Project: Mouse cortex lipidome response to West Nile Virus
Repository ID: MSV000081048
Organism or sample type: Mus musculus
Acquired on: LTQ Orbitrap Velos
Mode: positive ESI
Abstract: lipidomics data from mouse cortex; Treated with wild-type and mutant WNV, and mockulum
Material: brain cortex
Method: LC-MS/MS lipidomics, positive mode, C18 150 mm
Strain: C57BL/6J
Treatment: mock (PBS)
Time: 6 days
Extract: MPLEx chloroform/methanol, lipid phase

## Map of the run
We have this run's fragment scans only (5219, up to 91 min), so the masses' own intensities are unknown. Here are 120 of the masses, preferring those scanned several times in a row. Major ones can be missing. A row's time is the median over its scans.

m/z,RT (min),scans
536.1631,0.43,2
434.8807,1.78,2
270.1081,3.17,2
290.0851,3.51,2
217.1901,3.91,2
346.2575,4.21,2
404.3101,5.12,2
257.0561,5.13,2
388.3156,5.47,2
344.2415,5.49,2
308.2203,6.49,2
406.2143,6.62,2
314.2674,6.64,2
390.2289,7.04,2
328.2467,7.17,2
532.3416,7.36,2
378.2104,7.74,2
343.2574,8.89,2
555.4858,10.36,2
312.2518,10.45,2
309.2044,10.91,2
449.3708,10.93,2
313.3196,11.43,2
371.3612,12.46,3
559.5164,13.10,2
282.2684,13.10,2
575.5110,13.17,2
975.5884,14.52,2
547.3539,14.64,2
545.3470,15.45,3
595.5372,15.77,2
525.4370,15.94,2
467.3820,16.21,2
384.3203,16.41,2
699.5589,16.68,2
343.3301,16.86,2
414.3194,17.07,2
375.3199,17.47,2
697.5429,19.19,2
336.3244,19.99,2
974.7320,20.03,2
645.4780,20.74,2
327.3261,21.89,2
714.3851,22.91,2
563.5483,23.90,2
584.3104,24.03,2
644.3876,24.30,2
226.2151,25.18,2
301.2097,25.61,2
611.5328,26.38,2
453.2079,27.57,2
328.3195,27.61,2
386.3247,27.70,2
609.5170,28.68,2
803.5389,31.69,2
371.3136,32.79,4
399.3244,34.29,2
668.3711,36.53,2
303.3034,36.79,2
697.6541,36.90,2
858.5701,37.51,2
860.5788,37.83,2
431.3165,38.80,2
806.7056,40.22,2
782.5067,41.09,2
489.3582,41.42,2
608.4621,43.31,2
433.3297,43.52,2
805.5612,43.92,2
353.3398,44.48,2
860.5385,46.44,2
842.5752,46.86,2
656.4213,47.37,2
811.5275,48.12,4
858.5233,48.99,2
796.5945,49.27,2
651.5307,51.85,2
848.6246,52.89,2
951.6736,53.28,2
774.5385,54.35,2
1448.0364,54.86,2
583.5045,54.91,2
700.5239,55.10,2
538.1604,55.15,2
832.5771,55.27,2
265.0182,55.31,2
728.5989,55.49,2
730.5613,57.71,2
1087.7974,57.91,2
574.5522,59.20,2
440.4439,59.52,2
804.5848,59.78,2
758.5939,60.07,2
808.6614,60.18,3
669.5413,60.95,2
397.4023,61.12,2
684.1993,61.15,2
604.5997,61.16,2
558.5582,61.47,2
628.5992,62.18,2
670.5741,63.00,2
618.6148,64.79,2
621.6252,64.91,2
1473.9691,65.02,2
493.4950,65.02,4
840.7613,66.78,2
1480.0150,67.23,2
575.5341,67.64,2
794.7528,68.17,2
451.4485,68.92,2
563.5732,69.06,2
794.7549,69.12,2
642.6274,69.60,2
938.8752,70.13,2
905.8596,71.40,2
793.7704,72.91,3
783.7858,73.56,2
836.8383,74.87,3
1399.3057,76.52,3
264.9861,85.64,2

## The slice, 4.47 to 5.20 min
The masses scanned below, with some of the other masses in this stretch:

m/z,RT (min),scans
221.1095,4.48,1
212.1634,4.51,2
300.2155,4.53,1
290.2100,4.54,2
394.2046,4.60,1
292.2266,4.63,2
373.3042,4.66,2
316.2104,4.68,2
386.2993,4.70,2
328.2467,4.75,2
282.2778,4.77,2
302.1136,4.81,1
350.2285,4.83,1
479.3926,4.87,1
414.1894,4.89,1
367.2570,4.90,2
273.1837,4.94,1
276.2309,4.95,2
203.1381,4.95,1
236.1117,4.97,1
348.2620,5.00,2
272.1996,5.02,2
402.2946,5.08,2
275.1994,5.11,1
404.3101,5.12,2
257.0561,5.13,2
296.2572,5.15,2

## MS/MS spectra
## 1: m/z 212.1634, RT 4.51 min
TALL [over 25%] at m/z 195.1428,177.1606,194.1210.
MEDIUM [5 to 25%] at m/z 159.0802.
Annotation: Best ion formula, uncertain: C12H22NO2+. Much of the strong signal is not assigned to this ion.

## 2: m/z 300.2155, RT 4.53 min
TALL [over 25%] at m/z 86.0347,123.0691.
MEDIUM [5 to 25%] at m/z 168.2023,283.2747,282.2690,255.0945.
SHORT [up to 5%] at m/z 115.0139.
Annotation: Best ion formula, uncertain: C16H30NO4+. A better scan would help confirm this. Much of the strong signal is not assigned to this ion.

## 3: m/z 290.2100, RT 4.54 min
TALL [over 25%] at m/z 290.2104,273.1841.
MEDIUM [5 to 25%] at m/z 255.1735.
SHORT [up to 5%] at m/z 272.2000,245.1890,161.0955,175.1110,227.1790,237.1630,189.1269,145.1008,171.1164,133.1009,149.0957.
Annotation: The ion is C18H28NO2+.
Peaks: 290.2104 precursor; 273.1841 C18H25O2+ loss of NH3; 272.2000 C18H26NO+ loss of H2O; 255.1735 C18H23O+ loss of H2O + NH3; 245.1890 C17H25O+ loss of CH3NO; 237.1630 C18H21+ loss of 2 H2O + NH3; 227.1790 C17H23+ loss of CH5NO2; 189.1269 C13H17O+ loss of C5H11NO; 175.1110 C12H15O+ loss of C6H13NO; 171.1164 C13H15+ loss of C5H13NO2; 161.0955 C11H13O+ loss of C7H15NO; 149.0957 C10H13O+ loss of C8H15NO; 145.1008 C11H13+ loss of C7H15NO2; 133.1009 C10H13+ loss of C8H15NO2

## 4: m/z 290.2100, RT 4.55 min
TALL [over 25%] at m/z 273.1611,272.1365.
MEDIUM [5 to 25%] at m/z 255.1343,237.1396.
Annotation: The ion is C18H28NO2+. A better scan would help confirm this. Much of the strong signal is not assigned to this ion.

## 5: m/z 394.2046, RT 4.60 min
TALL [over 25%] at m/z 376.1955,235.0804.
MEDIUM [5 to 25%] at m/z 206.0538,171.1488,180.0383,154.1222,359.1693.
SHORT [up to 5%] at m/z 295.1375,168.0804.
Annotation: Neutral losses: H2O to 376.1955. Low-mass fragments fit 171.1488 C9H19N2O+, 154.1222 C9H16NO+. Tentative formulas, best first: C16H29N5NaO5+, score 0.39. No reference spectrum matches.

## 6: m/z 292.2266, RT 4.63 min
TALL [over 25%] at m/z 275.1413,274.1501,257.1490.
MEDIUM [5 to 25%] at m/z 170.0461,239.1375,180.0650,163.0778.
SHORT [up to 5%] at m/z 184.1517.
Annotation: Best ion formula, uncertain: C18H30NO2+. A better scan would help confirm this. Much of the strong signal is not assigned to this ion.

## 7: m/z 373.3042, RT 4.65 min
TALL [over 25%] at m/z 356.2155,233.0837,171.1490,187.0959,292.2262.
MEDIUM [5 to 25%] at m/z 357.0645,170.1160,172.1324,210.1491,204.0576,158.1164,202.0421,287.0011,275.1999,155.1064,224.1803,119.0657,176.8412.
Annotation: Low-mass fragments fit 171.1490 C9H19N2O+, 155.1064 C9H15O2+. No formula scored well. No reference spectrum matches.

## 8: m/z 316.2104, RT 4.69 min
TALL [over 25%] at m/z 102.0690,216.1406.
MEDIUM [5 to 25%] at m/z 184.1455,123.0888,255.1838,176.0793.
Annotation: The ion is C16H30NO5+. A better scan would help confirm this.

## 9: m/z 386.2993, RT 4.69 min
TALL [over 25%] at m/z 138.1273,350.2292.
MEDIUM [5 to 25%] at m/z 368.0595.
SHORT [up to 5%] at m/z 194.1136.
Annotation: Low-mass fragments fit 138.1273 C9H16N+. Tentative formulas, best first: C20H40N3O4+, score 0.29. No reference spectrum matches.

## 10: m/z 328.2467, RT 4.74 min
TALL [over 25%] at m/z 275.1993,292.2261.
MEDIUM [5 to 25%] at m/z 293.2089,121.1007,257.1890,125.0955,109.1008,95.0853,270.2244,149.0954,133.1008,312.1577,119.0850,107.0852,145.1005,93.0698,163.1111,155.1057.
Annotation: Neutral losses: 2 H2O to 292.2261. Tentative formulas, best first: C18H34NO4+, score 0.74. Under C18H34NO4+: assigned product ions: 292.2261 C18H30NO2+, 275.1993 C18H27O2+, 257.1890 C18H25O+, 163.1111 C11H15O+, 155.1057 C9H15O2+, 149.0954 C10H13O+, 145.1005 C11H13+, 133.1008 C10H13+, 125.0955 C8H13O+, 121.1007 C9H13+, 119.0850 C9H11+, 109.1008 C8H13+, 107.0852 C8H11+, 95.0853 C7H11+, 93.0698 C7H9+. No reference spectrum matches.

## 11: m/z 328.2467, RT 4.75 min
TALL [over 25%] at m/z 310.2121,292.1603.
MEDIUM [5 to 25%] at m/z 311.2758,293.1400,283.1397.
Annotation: Best ion formula, uncertain: C18H34NO4+.
Peaks: 310.2121 C18H30O4+•

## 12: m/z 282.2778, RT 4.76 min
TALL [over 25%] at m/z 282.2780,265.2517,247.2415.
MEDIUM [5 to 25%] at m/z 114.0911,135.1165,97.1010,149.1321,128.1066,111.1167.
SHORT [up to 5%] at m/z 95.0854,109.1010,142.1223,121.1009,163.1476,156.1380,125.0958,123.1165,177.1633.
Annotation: Tentatively the lipid FA 18:1 amide (C18H35NO, [M+H]+).
Peaks: 282.2780 precursor; 265.2517 C18H33O+ loss of NH3; 247.2415 C18H31+ loss of H2O + NH3; 156.1380 C9H18NO+ loss of C9H18; 149.1321 C11H17+; 142.1223 C8H16NO+ loss of C10H20; 135.1165 C10H15+; 128.1066 C7H14NO+ loss of C11H22; 125.0958 C8H13O+ loss of C10H23N; 123.1165 C9H15+ loss of C9H21NO; 121.1009 C9H13+; 114.0911 C6H12NO+ loss of C12H24; 111.1167 C8H15+ loss of C10H21NO; 109.1010 C8H13+ loss of C10H23NO; 97.1010 C7H13+ loss of C11H23NO; 95.0854 C7H11+ loss of C11H25NO

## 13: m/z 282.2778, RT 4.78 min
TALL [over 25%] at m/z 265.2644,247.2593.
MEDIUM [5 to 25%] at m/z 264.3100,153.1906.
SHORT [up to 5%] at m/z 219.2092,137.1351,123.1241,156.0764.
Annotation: The ion is C18H36NO+. A better scan would help confirm this. Much of the strong signal is not assigned to this ion.

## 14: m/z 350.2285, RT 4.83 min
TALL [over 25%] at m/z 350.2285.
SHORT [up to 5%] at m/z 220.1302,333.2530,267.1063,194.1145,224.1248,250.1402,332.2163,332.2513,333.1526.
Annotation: The ion is C18H33NNaO4+. Another ion of the same compound would help confirm this.
Peaks: 350.2285 precursor; 250.1402 C12H21NNaO3+ loss of C6H12O; 224.1248 C10H19NNaO3+ loss of C8H14O; 220.1302 C11H19NNaO2+ loss of C7H14O2; 194.1145 C9H17NNaO2+ loss of C9H16O2

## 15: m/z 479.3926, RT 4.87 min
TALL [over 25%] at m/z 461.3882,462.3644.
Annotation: Best ion formula, uncertain: C27H51N4O3+. A better scan would help confirm this.

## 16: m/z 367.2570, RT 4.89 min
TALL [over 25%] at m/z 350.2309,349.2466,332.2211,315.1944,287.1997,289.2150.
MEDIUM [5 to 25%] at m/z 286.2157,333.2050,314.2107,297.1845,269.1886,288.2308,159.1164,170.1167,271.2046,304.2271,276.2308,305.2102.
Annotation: The ion is C20H35N2O4+.
Peaks: 350.2309 C20H32NO4+ loss of NH3; 349.2466 C20H33N2O3+ loss of H2O; 332.2211 C20H30NO3+ loss of H2O + NH3; 314.2107 C20H28NO2+ loss of 2 H2O + NH3; 305.2102 C19H29O3+ loss of CH6N2O; 304.2271 C19H30NO2+ loss of CH5NO2; 289.2150 C19H29O2+ loss of CH6N2O2; 288.2308 C19H30NO+ loss of CH5NO3; 287.1997 C19H27O2+; 286.2157 C19H28NO+; 276.2308 C18H30NO+ loss of C2H5NO3; 271.2046 C19H27O+; 269.1886 C19H25O+; 170.1167 C9H16NO2+ loss of C11H19NO2; 159.1164 C12H15+

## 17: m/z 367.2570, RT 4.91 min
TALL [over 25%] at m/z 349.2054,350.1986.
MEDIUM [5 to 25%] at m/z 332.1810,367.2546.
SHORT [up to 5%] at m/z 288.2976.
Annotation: The ion is C20H35N2O4+. A better scan would help confirm this. Much of the strong signal is not assigned to this ion.

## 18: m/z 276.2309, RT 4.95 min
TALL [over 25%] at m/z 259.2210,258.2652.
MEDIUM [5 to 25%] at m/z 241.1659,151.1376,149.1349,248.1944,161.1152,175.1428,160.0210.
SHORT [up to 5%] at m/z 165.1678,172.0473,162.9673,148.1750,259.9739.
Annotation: The ion is C18H30NO+. A better scan would help confirm this. Much of the strong signal is not assigned to this ion.

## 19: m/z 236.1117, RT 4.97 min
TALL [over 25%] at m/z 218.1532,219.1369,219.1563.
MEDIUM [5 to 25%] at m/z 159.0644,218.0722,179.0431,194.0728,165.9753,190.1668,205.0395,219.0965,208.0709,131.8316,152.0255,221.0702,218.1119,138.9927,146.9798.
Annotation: Best ion formula, uncertain: C9H18NO6+. A better scan would help confirm this.

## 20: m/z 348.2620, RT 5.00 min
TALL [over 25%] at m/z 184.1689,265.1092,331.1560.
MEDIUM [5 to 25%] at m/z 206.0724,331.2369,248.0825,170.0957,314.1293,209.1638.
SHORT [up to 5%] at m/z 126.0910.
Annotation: Likely formula C20H33N3O2 ([M+H]+, ion C20H34N3O2+).

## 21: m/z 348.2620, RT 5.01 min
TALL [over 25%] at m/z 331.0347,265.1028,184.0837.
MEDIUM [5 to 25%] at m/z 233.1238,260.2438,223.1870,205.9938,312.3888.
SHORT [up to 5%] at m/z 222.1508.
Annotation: Best ion formula, uncertain: C20H34N3O2+. A better scan would help confirm this.

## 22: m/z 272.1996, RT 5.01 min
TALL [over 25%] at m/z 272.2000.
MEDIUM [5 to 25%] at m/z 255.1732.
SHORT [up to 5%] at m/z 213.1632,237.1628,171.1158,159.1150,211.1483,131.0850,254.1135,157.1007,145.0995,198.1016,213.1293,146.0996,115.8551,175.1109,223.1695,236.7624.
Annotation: The ion is C18H26NO+.
Peaks: 272.2000 precursor; 255.1732 C18H23O+ loss of NH3; 237.1628 C18H21+ loss of H2O + NH3; 213.1632 C16H21+ loss of C2H5NO; 211.1483 C16H19+ loss of C2H7NO; 175.1109 C12H15O+ loss of C6H11N; 171.1158 C13H15+ loss of C5H11NO; 157.1007 C12H13+ loss of C6H13NO; 131.0850 C10H11+ loss of C8H15NO

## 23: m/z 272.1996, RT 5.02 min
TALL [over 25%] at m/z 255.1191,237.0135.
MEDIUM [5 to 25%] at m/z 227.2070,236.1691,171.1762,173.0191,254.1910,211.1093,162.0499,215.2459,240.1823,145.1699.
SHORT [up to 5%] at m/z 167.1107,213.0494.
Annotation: The ion is C18H26NO+. A better scan would help confirm this. Much of the strong signal is not assigned to this ion.

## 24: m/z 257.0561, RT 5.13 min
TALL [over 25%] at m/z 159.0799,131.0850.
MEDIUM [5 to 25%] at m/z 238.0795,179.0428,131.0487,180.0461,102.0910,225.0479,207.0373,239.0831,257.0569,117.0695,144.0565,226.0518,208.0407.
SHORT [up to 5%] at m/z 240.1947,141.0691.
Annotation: Neutral losses: H3PO4 to 159.0799. Low-mass fragments fit 131.0850 C10H11+, 117.0695 C9H9+. Tentative formulas, best first: C11H14O5P+, score 0.41. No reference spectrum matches.

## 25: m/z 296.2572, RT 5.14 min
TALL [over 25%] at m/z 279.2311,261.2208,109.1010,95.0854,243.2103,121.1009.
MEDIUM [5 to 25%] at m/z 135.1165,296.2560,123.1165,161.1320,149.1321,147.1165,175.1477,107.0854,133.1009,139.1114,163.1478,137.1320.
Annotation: The ion is C18H34NO2+. Class: Fatty Acyls.
Peaks: 296.2560 precursor; 279.2311 C18H31O2+ loss of NH3; 261.2208 C18H29O+ loss of H2O + NH3; 243.2103 C18H27+ loss of 2 H2O + NH3; 163.1478 C12H19+ loss of C6H15NO2; 161.1320 C12H17+; 149.1321 C11H17+ loss of C7H17NO2; 147.1165 C11H15+; 139.1114 C9H15O+ loss of C9H19NO; 137.1320 C10H17+ loss of C8H17NO2; 135.1165 C10H15+ loss of C8H19NO2; 133.1009 C10H13+; 123.1165 C9H15+ loss of C9H19NO2; 121.1009 C9H13+ loss of C9H21NO2; 109.1010 C8H13+ loss of C10H21NO2; 107.0854 C8H11+ loss of C10H23NO2; 95.0854 C7H11+

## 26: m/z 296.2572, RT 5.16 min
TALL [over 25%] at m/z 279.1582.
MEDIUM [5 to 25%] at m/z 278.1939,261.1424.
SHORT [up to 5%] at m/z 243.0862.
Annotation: The ion is C18H34NO2+. A better scan would help confirm this. Much of the strong signal is not assigned to this ion.

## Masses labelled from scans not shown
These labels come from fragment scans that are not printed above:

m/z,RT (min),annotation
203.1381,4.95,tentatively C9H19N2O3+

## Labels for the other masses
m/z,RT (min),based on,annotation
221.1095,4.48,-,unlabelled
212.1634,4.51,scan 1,tentatively C12H22NO2+ (the spectrum may be mixed)
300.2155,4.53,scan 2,tentatively C16H30NO4+ (the spectrum may be mixed)
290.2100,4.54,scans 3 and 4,C18H28NO2+
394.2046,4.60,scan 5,unlabelled
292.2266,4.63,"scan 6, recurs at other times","tentatively C18H30NO2+ (the spectrum may be mixed) (perhaps background, or a peak's tail)"
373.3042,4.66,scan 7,unlabelled
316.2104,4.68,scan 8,probably C16H30NO5+
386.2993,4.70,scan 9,unlabelled
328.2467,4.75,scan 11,tentatively C18H34NO4+
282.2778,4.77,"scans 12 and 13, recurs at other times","tentatively FA 18:1 amide, C18H35NO [M+H]+, usually a lab contaminant (perhaps background, or a peak's tail)"
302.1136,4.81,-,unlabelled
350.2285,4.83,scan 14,probably C18H33NNaO4+
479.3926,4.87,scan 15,tentatively C27H51N4O3+
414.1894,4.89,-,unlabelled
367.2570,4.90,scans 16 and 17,C20H35N2O4+
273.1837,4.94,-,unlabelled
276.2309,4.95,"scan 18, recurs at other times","probably C18H30NO+ (the spectrum may be mixed) (perhaps background, or a peak's tail)"
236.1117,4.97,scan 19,tentatively C9H18NO6+
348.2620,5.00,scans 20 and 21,probably C20H33N3O2 [M+H]+
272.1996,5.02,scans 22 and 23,C18H26NO+
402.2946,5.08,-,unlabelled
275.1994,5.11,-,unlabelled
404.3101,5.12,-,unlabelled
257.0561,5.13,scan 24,unlabelled
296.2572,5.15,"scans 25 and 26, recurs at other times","C18H34NO2+ (perhaps background, or a peak's tail)"